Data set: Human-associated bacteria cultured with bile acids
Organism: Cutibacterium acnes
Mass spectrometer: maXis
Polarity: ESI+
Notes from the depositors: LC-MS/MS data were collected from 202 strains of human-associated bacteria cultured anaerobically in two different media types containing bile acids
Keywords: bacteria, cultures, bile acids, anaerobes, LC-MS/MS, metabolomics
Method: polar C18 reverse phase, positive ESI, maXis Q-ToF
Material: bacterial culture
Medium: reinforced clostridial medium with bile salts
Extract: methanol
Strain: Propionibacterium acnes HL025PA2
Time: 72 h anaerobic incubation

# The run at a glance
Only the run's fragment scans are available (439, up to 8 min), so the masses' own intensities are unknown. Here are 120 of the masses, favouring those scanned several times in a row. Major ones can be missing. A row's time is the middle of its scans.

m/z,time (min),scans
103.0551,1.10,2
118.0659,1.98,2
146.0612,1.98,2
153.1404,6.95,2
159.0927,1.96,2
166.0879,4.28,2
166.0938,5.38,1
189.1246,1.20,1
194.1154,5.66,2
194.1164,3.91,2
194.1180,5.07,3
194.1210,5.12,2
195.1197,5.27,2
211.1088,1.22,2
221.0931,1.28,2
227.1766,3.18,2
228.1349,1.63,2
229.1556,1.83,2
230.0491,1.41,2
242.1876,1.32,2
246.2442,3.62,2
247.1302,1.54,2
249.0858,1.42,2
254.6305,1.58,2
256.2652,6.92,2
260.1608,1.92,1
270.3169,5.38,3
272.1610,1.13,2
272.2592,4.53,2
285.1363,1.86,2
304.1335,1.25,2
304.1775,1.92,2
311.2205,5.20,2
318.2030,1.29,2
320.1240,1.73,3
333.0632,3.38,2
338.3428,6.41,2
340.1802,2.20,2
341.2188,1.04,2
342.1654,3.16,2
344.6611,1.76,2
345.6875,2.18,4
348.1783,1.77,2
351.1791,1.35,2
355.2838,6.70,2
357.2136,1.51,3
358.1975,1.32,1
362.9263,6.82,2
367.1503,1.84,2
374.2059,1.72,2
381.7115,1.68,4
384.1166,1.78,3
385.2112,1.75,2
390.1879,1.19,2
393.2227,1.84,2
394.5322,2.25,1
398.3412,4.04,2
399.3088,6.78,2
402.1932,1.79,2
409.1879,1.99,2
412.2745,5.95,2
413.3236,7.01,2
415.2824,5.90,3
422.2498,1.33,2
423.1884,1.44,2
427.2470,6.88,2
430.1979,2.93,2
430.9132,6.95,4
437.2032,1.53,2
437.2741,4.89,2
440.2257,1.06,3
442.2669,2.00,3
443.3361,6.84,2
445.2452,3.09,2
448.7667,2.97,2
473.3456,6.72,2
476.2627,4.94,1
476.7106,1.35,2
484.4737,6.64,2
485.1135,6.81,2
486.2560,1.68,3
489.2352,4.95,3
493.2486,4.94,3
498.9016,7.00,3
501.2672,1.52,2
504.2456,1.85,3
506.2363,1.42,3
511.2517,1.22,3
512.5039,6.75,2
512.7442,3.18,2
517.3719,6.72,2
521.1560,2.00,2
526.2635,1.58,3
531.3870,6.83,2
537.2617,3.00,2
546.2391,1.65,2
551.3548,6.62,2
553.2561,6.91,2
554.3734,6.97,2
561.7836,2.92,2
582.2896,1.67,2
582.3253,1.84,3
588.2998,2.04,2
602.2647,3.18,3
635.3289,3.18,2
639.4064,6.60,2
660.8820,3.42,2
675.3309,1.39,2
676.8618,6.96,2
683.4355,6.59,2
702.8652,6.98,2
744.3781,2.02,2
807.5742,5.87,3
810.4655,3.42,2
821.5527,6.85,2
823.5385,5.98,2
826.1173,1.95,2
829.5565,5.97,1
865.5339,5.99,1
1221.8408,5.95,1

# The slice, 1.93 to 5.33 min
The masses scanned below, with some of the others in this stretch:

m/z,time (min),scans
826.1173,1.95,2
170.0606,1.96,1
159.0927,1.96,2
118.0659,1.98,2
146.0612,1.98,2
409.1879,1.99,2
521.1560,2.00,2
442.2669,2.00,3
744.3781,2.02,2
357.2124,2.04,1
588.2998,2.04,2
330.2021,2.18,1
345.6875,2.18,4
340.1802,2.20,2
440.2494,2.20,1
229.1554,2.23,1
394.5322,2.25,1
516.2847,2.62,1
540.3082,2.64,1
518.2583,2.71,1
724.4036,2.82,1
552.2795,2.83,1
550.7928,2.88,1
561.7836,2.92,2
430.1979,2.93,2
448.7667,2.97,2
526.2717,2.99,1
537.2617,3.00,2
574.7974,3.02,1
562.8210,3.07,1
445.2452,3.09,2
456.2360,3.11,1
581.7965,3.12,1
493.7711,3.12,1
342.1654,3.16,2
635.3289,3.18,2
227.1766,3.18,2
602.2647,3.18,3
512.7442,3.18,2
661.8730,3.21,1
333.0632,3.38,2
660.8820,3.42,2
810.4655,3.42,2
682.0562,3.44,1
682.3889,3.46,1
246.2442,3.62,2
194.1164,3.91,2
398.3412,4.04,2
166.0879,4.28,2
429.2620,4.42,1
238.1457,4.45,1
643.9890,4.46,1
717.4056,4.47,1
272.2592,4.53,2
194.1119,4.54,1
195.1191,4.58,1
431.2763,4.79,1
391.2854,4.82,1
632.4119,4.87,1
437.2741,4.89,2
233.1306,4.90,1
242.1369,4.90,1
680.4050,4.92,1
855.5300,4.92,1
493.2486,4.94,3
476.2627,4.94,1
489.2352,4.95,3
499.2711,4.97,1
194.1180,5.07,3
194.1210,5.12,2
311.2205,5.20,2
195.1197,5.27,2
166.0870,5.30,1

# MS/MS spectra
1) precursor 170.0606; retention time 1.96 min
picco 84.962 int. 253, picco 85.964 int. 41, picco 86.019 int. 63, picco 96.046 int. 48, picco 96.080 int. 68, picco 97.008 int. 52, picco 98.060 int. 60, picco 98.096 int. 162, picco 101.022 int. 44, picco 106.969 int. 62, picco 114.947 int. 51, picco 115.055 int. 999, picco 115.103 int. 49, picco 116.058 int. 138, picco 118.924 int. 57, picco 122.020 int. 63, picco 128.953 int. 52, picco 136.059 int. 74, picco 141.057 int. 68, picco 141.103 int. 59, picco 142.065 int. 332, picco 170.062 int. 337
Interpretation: Likely formula C11H7NO ([M+H]+, ion C11H8NO+).
Peak assignments:
  142.065 C10H8N+ (CO lost)
  115.055 C9H7+ (C2HNO lost)

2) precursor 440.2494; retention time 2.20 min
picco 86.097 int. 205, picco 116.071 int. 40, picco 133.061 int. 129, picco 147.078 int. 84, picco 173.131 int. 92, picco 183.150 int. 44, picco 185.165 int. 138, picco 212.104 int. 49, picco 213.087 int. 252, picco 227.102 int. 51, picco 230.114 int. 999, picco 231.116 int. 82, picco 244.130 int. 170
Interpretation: Likely formula C20H33N5O6 ([M+H]+, ion C20H34N5O6+).
Chance of each structure for C20H33N5O6 [M+H]+:
  CCC(C)C(NC(=O)C1CCCN1)C(=O)N1CCCC1C(=O)NC(CC(N)=O)C(=O)O (in silico), p=13%
  CC(C)CC(NC(=O)C1CCCN1)C(=O)N1CCCC1C(=O)NC(CC(N)=O)C(=O)O (in silico), p=9%
  something else, p=78%
Peak assignments:
  230.114 C9H16N3O4+
  227.102 C10H15N2O4+
  213.087 C9H13N2O4+
  185.165 C10H21N2O+
  133.061 C4H9N2O3+
  116.071 C5H10NO2+
  86.097 C5H12N+

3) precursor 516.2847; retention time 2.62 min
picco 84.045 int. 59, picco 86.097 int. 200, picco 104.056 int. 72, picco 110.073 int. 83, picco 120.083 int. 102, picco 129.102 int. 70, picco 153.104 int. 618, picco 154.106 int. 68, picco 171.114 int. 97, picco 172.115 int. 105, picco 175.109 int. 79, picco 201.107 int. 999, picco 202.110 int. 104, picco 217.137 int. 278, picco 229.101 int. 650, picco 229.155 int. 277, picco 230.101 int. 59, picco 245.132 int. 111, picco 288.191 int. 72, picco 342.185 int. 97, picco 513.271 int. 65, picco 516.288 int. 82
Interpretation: Likely formula C23H41N5O6S ([M+H]+, ion C23H42N5O6S+). Likely class: Polypeptides.
Peak assignments:
  516.288 C23H42N5O6S+ (precursor)
  342.185 C16H28N3O3S+ (C7H14N2O3 lost)
  288.191 C13H26N3O4+
  229.155 C11H21N2O3+
  217.137 C10H21N2OS+
  201.107 C9H17N2OS+
  172.115 C9H18NS+
  129.102 C6H13N2O+
  120.083 C5H14NS+
  86.097 C5H12N+
  84.045 C4H6NO+

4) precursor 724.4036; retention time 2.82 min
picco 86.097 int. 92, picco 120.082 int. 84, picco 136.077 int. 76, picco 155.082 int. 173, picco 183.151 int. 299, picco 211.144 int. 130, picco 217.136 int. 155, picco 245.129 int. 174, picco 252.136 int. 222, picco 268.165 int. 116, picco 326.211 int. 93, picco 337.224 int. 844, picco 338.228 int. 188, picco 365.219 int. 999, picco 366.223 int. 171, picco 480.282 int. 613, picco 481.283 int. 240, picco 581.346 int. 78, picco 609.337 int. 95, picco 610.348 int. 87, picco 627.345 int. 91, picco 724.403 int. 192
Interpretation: Likely formula C37H53N7O8 ([M+H]+, ion C37H54N7O8+). Likely class: Polypeptides.
Chance of each structure for C37H53N7O8 [M+H]+:
  CCC(C)C(NC(=O)C1CCCN1C(=O)CNC(=O)C1CCCN1C(=O)C(Cc1ccccc1)NC(=O)C1CCCN1)C(=O)N1CCCC1C(=O)O (in silico), p=15%
  CC(C)CC(NC(=O)C1CCCN1C(=O)CNC(=O)C1CCCN1C(=O)C(Cc1ccccc1)NC(=O)C1CCCN1)C(=O)N1CCCC1C(=O)O (in silico), p=3%
  something else, p=82%
Peak assignments:
  724.403 C37H54N7O8+ (precursor)
  609.337 C32H45N6O6+ (C5H9NO2 lost)
  480.282 C23H38N5O6+
  365.219 C18H29N4O4+
  337.224 C17H29N4O3+
  326.211 C21H28NO2+
  268.165 C13H22N3O3+
  245.129 C14H17N2O2+
  211.144 C11H19N2O2+
  155.082 C7H11N2O2+
  86.097 C5H12N+

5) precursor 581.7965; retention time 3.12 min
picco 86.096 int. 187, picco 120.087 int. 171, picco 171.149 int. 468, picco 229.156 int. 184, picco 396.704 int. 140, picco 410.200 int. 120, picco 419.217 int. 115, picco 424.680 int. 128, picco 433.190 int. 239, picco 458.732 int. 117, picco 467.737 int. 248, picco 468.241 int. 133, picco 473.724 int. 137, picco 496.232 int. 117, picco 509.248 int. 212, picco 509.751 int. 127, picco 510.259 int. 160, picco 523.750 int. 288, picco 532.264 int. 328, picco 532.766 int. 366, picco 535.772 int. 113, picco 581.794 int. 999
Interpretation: Small ions: 171.149 C9H19N2O+, 86.096 C5H12N+.

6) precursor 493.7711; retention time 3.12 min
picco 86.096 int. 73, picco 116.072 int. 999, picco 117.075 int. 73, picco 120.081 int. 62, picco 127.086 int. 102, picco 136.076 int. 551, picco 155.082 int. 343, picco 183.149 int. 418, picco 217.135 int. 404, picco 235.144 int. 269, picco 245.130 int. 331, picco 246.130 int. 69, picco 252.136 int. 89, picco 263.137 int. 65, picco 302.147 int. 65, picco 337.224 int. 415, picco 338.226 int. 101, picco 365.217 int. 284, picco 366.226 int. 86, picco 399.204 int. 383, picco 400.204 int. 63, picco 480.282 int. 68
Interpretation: Small ions: 136.076 C8H10NO+, 120.081 C8H10N+, 116.072 C5H10NO2+, 86.096 C5H12N+.

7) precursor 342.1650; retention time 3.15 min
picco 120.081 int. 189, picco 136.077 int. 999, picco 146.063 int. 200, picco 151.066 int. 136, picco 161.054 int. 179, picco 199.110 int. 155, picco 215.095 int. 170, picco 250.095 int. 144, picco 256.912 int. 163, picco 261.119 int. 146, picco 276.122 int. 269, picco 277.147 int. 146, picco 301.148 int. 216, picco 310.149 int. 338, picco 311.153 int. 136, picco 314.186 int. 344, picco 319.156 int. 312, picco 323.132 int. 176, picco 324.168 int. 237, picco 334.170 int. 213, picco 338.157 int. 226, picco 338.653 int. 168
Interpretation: Small ions: 120.081 C8H10N+.

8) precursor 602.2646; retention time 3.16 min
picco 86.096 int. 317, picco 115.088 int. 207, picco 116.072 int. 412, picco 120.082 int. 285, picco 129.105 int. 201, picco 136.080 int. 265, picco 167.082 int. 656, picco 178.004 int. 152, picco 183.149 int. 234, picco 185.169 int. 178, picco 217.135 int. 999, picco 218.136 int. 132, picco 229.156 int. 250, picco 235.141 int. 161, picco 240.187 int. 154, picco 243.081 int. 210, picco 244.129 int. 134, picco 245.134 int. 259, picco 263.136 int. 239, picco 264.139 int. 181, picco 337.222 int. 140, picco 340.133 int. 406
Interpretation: Likely formula C29H39N5O7S ([M+H]+, ion C29H40N5O7S+). A better scan would help confirm this.
Chance of each structure for C29H39N5O7S [M+H]+:
  CSCCC(NC(=O)C1CCC(=O)N1)C(=O)N1CCCC1C(=O)NC(Cc1ccccc1)C(=O)N1CCCC1C(=O)O (in silico), p=20%
  something else, p=80%
Peak assignments:
  340.133 C15H22N3O4S+
  245.134 C19H17+
  244.129 C10H18N3O4+
  240.187 C18H24+•
  229.156 C11H21N2O3+
  217.135 C13H17N2O+
  183.149 C10H19N2O+
  167.082 C8H11N2O2+
  136.080 C5H14NOS+
  86.096 C5H12N+

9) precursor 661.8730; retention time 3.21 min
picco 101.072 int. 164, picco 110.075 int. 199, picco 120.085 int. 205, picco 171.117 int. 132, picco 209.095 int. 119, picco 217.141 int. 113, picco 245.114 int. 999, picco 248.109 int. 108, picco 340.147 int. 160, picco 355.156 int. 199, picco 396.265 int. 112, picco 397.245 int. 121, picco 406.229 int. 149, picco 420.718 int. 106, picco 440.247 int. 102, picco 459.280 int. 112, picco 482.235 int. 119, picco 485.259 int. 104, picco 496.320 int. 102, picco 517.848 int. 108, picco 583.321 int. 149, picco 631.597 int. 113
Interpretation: Small ions: 171.117 C13H15+, 101.072 C4H9N2O+.

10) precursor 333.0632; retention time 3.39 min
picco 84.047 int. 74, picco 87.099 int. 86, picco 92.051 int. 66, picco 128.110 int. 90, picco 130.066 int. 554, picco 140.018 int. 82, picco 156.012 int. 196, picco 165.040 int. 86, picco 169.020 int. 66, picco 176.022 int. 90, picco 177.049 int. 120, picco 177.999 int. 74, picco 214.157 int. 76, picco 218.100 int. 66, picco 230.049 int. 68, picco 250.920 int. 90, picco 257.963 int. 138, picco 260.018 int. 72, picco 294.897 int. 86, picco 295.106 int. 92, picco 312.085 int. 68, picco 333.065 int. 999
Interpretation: The ion is C12H14N4NaO4S+. This ion alone may not settle the call.

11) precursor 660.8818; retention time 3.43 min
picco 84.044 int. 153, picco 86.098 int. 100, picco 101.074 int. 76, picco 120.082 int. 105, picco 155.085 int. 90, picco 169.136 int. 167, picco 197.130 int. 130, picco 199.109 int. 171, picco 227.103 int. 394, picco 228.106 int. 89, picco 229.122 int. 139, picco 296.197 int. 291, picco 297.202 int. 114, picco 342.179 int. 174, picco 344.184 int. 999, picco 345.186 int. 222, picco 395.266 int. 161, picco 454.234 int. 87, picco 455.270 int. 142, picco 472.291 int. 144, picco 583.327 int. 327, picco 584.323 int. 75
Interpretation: Small ions: 155.085 C12H11+, 120.082 C8H10N+, 84.044 C4H6NO+.

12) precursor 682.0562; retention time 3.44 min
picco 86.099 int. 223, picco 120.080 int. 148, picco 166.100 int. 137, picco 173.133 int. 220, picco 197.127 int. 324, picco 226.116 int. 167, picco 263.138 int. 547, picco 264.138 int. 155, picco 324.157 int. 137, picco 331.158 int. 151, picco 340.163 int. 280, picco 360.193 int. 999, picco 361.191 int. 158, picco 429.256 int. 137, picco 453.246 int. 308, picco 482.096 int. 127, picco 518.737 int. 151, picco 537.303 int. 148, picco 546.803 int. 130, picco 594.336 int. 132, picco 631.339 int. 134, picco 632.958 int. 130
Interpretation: Small ions: 173.133 C13H17+, 120.080 C8H10N+.

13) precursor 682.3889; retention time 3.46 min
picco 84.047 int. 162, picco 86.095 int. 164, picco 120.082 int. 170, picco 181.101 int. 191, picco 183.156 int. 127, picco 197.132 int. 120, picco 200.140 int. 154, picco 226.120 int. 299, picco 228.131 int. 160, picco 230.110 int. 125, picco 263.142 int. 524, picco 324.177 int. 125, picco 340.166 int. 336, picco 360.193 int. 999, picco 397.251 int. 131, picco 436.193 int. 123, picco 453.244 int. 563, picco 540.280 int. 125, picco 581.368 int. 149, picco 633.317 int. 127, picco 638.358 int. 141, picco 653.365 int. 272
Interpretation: No confident match or formula.

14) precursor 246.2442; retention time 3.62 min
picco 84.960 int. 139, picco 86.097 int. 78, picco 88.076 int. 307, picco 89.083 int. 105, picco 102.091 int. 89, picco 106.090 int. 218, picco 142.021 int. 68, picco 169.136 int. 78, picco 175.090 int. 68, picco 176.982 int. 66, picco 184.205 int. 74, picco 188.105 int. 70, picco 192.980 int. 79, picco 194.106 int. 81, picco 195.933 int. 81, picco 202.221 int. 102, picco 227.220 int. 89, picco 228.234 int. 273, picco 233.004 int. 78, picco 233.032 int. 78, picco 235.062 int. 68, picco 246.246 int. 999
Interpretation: Mass differences fit H2O to 228.234. Small ions: 88.076 C4H10NO+, 86.097 C5H12N+.

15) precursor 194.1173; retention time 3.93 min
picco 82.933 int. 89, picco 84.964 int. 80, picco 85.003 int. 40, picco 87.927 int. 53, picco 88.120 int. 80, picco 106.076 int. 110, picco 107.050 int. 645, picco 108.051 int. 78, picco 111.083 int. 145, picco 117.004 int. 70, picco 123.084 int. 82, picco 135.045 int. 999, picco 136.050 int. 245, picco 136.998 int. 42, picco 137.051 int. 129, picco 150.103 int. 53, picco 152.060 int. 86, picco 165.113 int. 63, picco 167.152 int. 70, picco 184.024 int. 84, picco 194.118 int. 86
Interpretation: Best ion formula, uncertain: C11H16NO2+. A better scan would help confirm this.

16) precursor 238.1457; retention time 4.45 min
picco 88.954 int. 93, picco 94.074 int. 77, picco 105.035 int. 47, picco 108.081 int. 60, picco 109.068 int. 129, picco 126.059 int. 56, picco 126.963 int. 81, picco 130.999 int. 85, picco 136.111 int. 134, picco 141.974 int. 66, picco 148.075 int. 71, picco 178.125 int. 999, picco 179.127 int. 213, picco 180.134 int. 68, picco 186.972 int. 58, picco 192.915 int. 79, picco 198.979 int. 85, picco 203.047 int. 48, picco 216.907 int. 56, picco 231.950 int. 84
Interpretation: Mass differences fit C2H4O2 to 178.125.

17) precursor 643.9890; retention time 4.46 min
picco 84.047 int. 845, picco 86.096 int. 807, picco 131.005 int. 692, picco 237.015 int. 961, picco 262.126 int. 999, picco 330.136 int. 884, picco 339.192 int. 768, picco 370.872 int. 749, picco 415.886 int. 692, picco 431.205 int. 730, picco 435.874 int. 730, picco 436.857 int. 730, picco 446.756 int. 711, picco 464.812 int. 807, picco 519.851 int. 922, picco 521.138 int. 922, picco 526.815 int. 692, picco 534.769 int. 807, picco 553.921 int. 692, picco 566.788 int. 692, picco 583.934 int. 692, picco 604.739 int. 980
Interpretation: Reads as inorganic or metal-containing ion.

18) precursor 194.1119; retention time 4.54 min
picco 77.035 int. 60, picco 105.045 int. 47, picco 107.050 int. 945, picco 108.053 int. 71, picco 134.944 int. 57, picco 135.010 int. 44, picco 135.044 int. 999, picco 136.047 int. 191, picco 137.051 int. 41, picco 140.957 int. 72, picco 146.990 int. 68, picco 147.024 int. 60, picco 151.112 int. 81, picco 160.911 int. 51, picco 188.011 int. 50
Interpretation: No confident match or formula.

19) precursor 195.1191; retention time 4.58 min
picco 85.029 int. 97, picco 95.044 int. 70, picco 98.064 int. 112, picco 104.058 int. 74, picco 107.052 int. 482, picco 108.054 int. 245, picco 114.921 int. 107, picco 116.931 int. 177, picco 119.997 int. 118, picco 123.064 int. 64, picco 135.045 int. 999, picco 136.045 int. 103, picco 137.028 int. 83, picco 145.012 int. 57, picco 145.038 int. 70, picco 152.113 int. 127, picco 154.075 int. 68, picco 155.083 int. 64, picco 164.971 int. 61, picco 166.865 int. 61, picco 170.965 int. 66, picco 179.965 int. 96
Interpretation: Mass differences fit HNCO to 152.113, C3H9N to 136.045.

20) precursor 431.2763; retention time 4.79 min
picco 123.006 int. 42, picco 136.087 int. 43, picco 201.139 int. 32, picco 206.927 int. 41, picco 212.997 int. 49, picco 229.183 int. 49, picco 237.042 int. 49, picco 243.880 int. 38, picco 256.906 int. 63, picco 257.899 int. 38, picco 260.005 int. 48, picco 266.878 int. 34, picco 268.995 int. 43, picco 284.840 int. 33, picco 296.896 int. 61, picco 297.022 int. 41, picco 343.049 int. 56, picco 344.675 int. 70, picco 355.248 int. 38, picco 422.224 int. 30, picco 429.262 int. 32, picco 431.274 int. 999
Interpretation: Best ion formula, uncertain: C24H40NaO5+. A better scan would help confirm this.

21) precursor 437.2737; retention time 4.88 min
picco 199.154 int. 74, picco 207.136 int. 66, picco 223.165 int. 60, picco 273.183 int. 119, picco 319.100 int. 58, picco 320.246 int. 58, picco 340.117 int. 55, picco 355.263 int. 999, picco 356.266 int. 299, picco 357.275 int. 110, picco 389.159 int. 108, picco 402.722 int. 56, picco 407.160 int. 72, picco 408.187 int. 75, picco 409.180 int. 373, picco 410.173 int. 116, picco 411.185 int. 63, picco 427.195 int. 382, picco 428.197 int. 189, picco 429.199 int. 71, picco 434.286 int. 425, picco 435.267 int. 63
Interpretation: Best ion formula, uncertain: C25H41O4S+. A better scan would help confirm this. Much of the strong signal is not assigned to this ion.

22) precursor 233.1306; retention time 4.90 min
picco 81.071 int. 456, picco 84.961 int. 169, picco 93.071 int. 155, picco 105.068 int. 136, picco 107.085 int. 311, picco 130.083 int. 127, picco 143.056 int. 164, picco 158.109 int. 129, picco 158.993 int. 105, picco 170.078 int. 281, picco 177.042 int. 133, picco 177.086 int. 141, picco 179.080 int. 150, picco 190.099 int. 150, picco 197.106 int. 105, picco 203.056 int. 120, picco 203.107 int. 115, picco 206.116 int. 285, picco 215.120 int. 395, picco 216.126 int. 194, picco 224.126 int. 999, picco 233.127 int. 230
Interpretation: Mass differences fit H2O to 215.120. Small ions: 107.085 C8H11+, 93.071 C7H9+, 81.071 C6H9+.

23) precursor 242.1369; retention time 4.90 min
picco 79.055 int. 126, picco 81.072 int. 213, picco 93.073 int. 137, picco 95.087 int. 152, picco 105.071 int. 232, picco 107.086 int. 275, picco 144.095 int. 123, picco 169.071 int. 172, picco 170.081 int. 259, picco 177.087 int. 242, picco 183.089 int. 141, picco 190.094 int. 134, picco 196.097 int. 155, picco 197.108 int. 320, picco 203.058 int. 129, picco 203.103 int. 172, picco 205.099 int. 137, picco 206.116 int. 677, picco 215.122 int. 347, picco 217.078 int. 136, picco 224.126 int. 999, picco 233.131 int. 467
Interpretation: Mass differences fit H2O to 224.126, 2 H2O to 206.116. Small ions: 107.086 C8H11+.

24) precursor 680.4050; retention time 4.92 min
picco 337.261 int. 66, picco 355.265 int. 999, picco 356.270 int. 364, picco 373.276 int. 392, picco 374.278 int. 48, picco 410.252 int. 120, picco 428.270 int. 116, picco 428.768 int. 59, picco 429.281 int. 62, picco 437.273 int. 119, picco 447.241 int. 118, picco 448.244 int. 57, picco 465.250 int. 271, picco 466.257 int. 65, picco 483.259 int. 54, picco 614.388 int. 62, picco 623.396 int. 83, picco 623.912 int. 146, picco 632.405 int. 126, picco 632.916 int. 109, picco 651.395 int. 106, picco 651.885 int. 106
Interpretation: Best ion formula, uncertain: C36H58NO11+. A better scan would help confirm this.
Peak assignments:
  651.395 C35H57NO10+•
  614.388 C32H56NO10+ (C4H2O lost)
  483.259 C25H39O9+ (C11H19NO2 lost)
  465.250 C25H37O8+
  437.273 C21H41O9+
  410.252 C22H36NO6+
  355.265 C24H35O2+

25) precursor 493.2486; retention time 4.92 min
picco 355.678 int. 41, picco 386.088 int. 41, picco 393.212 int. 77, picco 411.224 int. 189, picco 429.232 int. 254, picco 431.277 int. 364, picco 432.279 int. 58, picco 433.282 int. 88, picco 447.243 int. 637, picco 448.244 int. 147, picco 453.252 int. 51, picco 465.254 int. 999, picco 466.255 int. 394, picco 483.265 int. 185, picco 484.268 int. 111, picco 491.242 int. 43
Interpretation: Mass differences fit CO to 465.254, CH2O2 to 447.243, CH2O2 + H2O to 429.232.

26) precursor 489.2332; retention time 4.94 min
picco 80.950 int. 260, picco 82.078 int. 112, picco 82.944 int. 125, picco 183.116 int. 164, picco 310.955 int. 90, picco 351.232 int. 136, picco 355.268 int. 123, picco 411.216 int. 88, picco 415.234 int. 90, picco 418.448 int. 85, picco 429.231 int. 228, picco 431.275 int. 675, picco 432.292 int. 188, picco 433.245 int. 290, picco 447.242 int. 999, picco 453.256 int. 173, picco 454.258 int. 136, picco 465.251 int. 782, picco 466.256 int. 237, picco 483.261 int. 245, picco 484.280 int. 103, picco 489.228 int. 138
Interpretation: Mass differences fit HCl to 453.256.

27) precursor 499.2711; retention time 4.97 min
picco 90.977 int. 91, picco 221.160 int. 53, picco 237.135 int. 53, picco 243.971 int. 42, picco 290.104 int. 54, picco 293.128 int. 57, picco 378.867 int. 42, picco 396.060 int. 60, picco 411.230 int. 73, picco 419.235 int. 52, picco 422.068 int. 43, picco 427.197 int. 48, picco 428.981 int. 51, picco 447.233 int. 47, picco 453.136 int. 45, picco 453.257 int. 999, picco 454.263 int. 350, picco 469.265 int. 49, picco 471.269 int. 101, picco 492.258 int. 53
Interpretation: Best ion formula, uncertain: C29H39O7+. A better scan would help confirm this. Much of the strong signal is not assigned to this ion.

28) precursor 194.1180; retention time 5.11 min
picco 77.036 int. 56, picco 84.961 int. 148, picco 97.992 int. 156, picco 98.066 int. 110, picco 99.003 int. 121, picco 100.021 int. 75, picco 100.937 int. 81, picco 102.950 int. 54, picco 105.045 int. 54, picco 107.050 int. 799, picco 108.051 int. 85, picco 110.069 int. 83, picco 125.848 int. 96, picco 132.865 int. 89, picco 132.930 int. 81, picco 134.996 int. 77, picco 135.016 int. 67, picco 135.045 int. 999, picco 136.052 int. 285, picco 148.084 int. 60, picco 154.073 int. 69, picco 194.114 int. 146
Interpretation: Best ion formula, uncertain: C11H16NO2+. A better scan would help confirm this.

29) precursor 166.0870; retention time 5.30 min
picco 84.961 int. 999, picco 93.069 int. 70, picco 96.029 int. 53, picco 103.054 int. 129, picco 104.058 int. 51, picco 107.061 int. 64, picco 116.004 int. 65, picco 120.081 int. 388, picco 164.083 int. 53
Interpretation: The ion is C9H12NO2+. Much of the strong signal is not assigned to this ion.

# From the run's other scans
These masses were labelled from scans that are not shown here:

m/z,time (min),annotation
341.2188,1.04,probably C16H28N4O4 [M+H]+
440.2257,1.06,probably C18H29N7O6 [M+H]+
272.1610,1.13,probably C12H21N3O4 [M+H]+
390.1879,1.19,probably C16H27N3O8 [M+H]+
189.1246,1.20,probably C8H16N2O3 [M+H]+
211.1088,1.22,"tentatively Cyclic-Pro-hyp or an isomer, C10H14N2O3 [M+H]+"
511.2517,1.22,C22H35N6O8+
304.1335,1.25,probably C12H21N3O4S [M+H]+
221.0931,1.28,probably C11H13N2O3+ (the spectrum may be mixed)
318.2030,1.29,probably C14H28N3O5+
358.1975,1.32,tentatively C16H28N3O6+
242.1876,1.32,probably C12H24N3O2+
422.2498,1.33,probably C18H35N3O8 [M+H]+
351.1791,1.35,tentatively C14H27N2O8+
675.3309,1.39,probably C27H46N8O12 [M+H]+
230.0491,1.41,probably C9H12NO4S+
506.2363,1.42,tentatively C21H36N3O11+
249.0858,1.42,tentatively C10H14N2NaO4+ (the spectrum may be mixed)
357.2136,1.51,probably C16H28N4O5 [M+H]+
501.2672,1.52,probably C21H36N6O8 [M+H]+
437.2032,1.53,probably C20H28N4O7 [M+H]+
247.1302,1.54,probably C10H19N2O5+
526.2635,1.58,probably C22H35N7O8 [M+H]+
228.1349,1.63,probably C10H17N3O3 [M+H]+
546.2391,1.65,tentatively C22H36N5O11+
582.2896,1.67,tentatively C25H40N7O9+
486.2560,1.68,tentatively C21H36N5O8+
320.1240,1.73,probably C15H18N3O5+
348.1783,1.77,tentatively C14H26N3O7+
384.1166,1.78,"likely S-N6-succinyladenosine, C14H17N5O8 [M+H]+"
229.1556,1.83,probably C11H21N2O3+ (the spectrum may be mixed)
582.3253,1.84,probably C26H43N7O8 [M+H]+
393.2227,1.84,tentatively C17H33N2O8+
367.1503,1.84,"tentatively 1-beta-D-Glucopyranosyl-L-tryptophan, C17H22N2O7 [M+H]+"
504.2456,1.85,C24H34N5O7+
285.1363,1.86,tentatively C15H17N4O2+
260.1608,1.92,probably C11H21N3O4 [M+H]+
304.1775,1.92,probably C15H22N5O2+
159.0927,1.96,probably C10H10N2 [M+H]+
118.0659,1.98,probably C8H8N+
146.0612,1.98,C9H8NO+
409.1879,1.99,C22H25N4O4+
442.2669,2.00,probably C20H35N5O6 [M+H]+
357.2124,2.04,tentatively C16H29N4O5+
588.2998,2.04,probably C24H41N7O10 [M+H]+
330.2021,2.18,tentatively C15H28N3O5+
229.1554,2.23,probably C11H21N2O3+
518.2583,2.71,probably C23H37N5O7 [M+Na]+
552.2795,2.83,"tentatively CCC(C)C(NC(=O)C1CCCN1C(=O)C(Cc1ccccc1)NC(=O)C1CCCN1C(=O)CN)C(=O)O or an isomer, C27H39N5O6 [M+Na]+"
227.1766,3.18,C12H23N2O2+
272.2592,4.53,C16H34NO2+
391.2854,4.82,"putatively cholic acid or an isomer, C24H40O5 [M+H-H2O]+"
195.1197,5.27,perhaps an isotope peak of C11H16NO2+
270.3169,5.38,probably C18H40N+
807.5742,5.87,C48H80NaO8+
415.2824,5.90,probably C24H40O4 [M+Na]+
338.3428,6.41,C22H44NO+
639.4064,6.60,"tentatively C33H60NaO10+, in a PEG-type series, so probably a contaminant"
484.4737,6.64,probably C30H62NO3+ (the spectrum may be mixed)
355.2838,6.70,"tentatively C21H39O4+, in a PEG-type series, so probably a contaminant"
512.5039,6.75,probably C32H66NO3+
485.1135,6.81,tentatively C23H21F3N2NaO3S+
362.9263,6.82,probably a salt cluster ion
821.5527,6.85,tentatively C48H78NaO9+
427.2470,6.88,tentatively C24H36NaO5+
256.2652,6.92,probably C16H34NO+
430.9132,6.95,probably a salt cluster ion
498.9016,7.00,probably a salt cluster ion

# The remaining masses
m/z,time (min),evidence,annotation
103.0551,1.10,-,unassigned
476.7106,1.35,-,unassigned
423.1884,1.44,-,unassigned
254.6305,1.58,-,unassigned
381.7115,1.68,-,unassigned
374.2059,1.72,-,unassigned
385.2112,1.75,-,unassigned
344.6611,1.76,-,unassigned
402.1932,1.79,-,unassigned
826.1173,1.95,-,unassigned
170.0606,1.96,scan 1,probably C11H7NO [M+H]+
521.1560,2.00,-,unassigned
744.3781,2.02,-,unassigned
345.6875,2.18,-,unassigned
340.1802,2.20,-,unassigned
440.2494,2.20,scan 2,probably C20H33N5O6 [M+H]+
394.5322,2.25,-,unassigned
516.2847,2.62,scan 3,probably C23H41N5O6S [M+H]+
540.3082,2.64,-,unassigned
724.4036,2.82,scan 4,probably C37H53N7O8 [M+H]+
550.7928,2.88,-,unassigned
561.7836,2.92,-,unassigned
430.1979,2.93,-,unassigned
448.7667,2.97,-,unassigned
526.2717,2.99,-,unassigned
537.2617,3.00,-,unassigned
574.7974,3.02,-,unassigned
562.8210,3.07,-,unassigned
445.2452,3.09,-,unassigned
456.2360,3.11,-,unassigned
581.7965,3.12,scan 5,unassigned
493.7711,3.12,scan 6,unassigned
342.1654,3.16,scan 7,unassigned
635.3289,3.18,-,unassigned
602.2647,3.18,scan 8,probably C29H39N5O7S [M+H]+
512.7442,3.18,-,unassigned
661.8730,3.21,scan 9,unassigned
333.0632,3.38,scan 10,probably C12H14N4NaO4S+
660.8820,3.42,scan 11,unassigned
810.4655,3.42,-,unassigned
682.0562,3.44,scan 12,unassigned
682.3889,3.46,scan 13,unassigned
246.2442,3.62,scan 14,unassigned
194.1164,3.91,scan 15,tentatively C11H16NO2+
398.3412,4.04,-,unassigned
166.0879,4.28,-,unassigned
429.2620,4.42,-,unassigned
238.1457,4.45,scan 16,unassigned
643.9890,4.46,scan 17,probably an inorganic or metal-containing ion
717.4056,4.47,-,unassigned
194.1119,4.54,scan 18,unassigned
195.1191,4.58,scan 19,unassigned
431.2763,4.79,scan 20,tentatively C24H40NaO5+
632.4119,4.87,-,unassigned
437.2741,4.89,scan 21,tentatively C25H41O4S+ (the spectrum may be mixed)
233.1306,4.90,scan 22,unassigned
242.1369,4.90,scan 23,unassigned
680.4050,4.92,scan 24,tentatively C36H58NO11+
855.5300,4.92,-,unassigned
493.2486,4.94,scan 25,unassigned
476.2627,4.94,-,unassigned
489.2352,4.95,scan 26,unassigned
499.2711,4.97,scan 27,tentatively C29H39O7+ (the spectrum may be mixed)
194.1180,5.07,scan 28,tentatively C11H16NO2+
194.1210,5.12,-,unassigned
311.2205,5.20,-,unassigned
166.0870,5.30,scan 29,probably C9H12NO2+ (the spectrum may be mixed)
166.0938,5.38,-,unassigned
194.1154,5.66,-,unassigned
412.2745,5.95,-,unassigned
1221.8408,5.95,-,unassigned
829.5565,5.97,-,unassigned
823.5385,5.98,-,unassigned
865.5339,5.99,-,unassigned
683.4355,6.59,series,"probably a PEG-type polymer or detergent, in a series 44.026 Da apart in neutral mass"
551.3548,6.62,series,"probably a PEG-type polymer or detergent, in a series 44.026 Da apart in neutral mass"
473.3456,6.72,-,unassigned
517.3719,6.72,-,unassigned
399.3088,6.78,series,"probably a PEG-type polymer or detergent, in a series 44.026 Da apart in neutral mass"
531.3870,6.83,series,"probably a PEG-type polymer or detergent, in a series 44.026 Da apart in neutral mass"
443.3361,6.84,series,"probably a PEG-type polymer or detergent, in a series 44.026 Da apart in neutral mass"
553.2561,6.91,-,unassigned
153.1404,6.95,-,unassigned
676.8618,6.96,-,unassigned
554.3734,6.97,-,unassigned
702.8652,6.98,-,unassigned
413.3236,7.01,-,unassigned